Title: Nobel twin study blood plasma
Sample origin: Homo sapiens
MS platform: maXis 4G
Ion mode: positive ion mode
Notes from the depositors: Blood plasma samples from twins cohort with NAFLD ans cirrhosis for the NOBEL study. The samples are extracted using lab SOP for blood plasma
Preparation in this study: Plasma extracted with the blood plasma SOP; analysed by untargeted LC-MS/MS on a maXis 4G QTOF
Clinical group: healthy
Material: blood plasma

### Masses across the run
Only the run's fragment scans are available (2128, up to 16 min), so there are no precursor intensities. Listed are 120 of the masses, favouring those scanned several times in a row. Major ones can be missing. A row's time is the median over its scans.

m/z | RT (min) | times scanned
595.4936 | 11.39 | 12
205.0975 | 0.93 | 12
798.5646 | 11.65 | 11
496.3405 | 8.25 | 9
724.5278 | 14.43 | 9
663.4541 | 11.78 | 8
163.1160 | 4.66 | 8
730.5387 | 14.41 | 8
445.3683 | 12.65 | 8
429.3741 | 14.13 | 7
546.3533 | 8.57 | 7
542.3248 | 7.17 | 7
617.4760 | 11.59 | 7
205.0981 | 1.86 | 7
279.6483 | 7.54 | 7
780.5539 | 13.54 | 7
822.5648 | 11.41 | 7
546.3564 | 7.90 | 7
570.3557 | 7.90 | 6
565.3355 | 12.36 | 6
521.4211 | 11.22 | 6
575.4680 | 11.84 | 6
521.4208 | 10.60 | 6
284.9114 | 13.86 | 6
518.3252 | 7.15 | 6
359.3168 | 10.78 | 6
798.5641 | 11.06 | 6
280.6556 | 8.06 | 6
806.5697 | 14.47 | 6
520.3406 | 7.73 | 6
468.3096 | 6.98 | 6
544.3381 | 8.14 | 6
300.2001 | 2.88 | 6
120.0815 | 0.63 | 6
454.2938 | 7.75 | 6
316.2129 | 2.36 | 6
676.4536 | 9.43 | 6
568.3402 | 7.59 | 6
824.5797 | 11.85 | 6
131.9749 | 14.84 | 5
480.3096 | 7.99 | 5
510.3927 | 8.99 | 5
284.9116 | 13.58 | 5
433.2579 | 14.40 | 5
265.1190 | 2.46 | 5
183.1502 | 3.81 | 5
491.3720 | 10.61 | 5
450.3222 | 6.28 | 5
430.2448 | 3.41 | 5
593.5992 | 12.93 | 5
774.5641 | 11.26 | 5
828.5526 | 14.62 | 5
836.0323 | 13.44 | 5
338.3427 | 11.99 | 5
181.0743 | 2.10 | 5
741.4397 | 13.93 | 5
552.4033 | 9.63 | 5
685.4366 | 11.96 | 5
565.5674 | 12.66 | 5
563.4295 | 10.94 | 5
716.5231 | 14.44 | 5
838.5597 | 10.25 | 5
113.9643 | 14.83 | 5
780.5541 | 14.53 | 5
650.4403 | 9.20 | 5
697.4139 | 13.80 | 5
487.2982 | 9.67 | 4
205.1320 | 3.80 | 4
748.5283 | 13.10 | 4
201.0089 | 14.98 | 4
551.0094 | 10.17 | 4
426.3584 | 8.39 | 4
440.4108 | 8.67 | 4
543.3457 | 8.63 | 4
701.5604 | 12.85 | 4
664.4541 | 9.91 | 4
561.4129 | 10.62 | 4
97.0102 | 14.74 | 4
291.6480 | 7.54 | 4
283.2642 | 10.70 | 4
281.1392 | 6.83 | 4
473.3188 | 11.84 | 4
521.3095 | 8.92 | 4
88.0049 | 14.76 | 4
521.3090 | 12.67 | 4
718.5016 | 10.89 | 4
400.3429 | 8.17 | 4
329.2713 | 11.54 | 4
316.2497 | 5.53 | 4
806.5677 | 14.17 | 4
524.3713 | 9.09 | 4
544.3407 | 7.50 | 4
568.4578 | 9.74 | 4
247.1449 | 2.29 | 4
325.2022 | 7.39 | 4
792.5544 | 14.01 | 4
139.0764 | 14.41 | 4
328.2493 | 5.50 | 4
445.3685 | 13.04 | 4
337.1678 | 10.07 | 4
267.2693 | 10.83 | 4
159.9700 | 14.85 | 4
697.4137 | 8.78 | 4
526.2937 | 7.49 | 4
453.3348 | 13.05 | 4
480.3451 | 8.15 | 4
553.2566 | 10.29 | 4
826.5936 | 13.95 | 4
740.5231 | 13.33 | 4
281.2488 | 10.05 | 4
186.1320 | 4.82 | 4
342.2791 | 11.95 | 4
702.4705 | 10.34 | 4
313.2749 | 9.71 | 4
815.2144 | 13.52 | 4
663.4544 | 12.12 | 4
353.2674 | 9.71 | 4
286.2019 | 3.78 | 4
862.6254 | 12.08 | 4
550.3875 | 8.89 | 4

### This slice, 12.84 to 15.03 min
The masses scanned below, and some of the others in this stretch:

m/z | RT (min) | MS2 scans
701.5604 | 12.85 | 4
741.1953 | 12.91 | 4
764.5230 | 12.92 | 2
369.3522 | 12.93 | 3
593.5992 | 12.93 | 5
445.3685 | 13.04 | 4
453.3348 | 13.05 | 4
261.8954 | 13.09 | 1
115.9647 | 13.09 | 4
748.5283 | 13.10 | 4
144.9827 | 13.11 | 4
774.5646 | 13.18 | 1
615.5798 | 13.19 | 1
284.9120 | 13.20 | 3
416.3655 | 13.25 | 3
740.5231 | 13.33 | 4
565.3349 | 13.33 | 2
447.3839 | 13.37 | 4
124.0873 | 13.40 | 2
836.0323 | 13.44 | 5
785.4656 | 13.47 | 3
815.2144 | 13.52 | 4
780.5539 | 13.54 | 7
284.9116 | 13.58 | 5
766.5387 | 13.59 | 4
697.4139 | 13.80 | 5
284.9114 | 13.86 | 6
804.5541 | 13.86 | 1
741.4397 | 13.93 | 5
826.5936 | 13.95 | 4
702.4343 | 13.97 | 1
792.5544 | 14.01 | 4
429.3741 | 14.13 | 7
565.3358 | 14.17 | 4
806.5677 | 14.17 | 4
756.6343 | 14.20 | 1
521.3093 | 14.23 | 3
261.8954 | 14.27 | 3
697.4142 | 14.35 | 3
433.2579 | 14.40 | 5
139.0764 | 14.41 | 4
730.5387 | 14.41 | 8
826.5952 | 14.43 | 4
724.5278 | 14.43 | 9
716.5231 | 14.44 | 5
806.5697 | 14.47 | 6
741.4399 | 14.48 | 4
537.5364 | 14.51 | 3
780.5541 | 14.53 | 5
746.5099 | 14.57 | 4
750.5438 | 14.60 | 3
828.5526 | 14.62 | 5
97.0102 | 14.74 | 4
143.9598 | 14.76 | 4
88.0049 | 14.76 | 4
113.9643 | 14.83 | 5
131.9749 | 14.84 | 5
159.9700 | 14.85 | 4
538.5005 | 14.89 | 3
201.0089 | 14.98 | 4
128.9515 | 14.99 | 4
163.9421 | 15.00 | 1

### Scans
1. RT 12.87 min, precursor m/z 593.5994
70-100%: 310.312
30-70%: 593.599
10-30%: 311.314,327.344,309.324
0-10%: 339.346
[M+H]+ of C38H76N2O2; a weak lead is CCCCCCCCCCCCCCCCCC(=O)NCCNC(=O)CCCCCCCCCCCCCCCCC or something close to it. This scan alone may not settle the call.
Assigned peaks:
310.312 C20H40NO+
593.599 C38H77N2O2+ (precursor)

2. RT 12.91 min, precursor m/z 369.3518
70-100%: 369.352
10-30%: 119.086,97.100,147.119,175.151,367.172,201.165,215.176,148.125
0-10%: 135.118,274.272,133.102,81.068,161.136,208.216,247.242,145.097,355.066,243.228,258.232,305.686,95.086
The ion is C27H45+.

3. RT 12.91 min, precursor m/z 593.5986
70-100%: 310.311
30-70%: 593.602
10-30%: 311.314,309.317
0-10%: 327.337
C38H77N2O2+; most likely C38H76N2O2 as [M+H]+. No structure assigned. Likely class: Fatty Acyls.
Chance of each structure for C38H76N2O2 [M+H]+:
CCCCCCCCCCCCCCCCCC(=O)NCCNC(=O)CCCCCCCCCCCCCCCCC, p=0.43
CC(C)CCCCCCCCCCCCCCC(=O)NCCNC(=O)CCCCCCCCCCCCCCC(C)C, p=0.06
not listed, p=0.51
Assigned peaks:
309.317 C21H41O+
310.311 C20H40NO+
327.337 C20H43N2O+
593.602 C38H77N2O2+ (precursor)

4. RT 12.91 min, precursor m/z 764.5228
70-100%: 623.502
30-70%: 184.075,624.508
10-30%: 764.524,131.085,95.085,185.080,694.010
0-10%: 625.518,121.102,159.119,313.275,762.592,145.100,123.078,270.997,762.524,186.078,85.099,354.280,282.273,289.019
The ion is C43H75NO8P+.

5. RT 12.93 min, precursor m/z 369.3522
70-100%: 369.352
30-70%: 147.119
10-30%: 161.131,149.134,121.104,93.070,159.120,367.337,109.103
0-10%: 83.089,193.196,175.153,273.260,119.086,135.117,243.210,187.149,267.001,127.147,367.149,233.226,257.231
The ion is C27H45+.

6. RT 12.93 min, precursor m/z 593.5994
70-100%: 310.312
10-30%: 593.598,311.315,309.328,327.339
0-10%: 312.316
[M+H]+ of C38H76N2O2; probably CCCCCCCCCCCCCCCCCC(=O)NCCNC(=O)CCCCCCCCCCCCCCCCC or a near isomer.
Assigned peaks:
309.328 C20H41N2+
310.312 C20H40NO+
327.339 C20H43N2O+
593.598 C38H77N2O2+ (precursor)

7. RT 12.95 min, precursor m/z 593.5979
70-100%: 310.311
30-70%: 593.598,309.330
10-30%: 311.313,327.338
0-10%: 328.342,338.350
[M+H]+ of C38H76N2O2; a weak lead is CCCCCCCCCCCCCCCCCC(=O)NCCNC(=O)CCCCCCCCCCCCCCCCC or something close to it. This scan alone may not settle the call.
Assigned peaks:
310.311 C20H40NO+
327.338 C20H43N2O+
593.598 C38H77N2O2+ (precursor)

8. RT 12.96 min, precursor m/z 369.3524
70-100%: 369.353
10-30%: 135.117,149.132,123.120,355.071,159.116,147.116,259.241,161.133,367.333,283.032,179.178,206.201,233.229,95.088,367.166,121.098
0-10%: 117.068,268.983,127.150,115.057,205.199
Tentative composition C27H45+.

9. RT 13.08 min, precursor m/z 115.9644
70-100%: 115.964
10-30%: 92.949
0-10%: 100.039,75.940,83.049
Likely inorganic or metal-containing ion.

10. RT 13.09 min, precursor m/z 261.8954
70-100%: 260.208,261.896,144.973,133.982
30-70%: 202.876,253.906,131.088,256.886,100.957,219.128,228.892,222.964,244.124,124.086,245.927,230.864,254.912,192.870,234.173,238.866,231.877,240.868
Likely inorganic or metal-containing ion.

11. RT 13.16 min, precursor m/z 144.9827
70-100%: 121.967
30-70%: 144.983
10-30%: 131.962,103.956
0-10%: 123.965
Likely inorganic or metal-containing ion.

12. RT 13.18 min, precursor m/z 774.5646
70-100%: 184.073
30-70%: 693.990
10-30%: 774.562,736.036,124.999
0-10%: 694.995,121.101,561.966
Likely the lipid PC 34:2;O (C42H80NO9P, [M+H]+).
Assigned peaks:
184.073 C5H15NO4P+
774.562 C42H81NO9P+ (precursor)

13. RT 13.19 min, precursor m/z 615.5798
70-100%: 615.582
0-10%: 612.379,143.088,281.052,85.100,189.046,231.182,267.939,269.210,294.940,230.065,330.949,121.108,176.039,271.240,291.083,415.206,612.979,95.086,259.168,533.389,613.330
Tentative composition C38H76N2NaO2+. Another ion of the same compound would help confirm this.

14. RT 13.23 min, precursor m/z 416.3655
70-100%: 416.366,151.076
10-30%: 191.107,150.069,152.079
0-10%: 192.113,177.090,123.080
Formula candidates: C24H51NO2P+ 0.14.

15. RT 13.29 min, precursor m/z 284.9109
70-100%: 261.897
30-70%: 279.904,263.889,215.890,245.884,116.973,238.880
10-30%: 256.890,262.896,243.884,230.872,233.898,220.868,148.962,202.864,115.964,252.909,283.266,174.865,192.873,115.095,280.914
Likely inorganic or metal-containing ion.

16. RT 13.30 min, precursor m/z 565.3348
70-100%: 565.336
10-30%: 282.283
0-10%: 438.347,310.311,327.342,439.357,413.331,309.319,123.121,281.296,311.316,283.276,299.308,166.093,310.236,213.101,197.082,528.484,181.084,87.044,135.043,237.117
By mass alone: 87.044 C4H7O2+.

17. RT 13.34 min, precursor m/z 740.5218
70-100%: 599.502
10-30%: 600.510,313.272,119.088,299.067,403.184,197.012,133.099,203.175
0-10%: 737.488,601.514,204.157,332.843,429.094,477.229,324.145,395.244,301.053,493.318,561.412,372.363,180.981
Fragments are those of a phosphatidylethanolamine. Mass fits PE 36:4, C41H74NO8P, as [M+H]+. Sum composition; the individual chains are not resolved.
Assigned peaks:
372.363 C26H46N+
561.412 C34H58O4P+

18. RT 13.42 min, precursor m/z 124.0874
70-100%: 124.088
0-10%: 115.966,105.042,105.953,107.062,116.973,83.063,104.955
The ion is C6H10N3+. This scan alone may not settle the call.

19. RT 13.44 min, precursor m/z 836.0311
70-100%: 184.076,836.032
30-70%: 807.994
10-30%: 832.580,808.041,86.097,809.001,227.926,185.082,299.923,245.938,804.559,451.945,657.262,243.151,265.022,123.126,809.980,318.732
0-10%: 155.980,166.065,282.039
Precursor loses CO to 808.041. By mass alone: 86.097 C5H12N+.

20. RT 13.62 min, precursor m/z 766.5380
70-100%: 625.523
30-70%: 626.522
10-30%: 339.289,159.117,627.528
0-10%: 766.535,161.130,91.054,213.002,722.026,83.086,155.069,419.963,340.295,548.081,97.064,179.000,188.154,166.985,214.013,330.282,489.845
Fragments are those of a phosphatidylethanolamine. Mass fits PE 38:5, C43H76NO8P, as [M+H]+. Sum composition; the individual chains are not resolved.
Assigned peaks:
83.086 C6H11+
91.054 C7H7+
159.117 C12H15+
214.013 C4H9NO7P+
330.282 C22H36NO+
339.289 C21H39O3+
625.523 C41H69O4+
766.535 C43H77NO8P+ (precursor)

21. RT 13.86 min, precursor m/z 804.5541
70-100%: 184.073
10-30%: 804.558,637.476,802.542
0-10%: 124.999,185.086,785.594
C46H79NO8P+; most likely C46H78NO8P as [M+H]+. No structure assigned.
Assigned peaks:
184.073 C5H15NO4P+
637.476 C41H66O3P+
804.558 C46H79NO8P+ (precursor)

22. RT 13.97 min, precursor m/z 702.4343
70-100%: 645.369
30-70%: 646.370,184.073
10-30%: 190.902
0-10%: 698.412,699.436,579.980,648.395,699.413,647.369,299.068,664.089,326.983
A weak lead: PS 30:3, C36H64NO10P, [M+H]+.
Assigned peaks:
299.068 C13H16O6P+
645.369 C32H56NO10P+•

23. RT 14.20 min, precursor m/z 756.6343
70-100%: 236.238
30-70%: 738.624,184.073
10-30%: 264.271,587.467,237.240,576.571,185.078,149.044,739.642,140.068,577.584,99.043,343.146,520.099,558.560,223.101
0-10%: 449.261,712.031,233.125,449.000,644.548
Precursor loses H2O to 738.624, C6H12O6 to 576.571.

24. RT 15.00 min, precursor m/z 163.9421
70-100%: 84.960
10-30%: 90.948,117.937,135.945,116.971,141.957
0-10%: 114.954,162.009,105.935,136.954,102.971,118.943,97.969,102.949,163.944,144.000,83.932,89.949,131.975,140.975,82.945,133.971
Likely inorganic or metal-containing ion.

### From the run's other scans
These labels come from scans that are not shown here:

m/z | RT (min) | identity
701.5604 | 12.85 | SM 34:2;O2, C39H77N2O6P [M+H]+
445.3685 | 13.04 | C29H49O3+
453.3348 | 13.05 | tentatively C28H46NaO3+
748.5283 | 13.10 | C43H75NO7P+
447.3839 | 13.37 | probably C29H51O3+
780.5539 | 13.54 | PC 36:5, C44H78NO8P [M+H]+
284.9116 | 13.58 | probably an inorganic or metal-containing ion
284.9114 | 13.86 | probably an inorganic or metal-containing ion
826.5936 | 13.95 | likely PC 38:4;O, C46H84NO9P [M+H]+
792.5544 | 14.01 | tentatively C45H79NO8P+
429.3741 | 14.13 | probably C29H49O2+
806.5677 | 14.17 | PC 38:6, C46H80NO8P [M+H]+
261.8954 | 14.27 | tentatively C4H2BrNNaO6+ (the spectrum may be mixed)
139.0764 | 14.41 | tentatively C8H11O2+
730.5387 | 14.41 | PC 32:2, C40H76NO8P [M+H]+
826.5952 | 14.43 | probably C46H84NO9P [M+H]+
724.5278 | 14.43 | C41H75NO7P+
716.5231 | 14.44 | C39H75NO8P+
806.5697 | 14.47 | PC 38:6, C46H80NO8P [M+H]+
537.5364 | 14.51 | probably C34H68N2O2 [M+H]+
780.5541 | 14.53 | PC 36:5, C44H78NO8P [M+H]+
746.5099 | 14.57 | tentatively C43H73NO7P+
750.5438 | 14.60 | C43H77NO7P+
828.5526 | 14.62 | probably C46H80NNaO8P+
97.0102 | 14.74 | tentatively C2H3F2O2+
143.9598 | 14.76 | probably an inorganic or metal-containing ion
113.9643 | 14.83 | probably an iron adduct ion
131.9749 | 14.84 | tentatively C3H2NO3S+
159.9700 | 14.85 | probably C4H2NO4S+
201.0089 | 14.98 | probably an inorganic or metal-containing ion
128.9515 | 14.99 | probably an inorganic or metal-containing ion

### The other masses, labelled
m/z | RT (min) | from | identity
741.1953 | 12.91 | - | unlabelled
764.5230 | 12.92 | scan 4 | probably C43H75NO8P+
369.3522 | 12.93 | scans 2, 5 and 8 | probably C27H45+
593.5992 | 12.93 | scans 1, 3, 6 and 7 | likely CCCCCCCCCCCCCCCCCC(=O)NCCNC(=O)CCCCCCCCCCCCCCCCC or an isomer, C38H76N2O2 [M+H]+, usually a lab contaminant
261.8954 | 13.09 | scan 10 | probably an inorganic or metal-containing ion
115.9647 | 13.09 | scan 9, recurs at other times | probably an inorganic or metal-containing ion (perhaps background, or a peak's tail)
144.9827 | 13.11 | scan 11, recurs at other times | probably an inorganic or metal-containing ion (perhaps background, or a peak's tail)
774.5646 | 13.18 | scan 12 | likely PC 34:2;O, C42H80NO9P [M+H]+
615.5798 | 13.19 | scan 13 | tentatively C38H76N2NaO2+
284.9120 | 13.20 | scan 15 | probably an inorganic or metal-containing ion
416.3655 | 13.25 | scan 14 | unlabelled
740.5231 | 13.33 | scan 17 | PE 36:4, C41H74NO8P [M+H]+
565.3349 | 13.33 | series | probably a PEG-type polymer or detergent, one of a series with steps of C2H4O
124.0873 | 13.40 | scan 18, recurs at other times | probably C6H10N3+ (perhaps background, or a peak's tail)
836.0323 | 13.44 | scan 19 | unlabelled
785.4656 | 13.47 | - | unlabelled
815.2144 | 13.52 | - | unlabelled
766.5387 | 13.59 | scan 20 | PE 38:5, C43H76NO8P [M+H]+
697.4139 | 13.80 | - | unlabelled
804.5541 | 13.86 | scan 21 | probably C46H78NO8P [M+H]+
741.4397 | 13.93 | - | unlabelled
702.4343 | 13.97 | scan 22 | tentatively PS 30:3, C36H64NO10P [M+H]+
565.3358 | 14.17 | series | probably a PEG-type polymer or detergent, one of a series with steps of C2H4O
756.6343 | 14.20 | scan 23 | unlabelled
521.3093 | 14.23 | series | probably a PEG-type polymer or detergent, one of a series with steps of C2H4O
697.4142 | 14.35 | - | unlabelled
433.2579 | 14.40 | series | probably a PEG-type polymer or detergent, one of a series with steps of C2H4O
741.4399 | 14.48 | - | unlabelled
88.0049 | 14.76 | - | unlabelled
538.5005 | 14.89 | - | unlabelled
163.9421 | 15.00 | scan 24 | probably an inorganic or metal-containing ion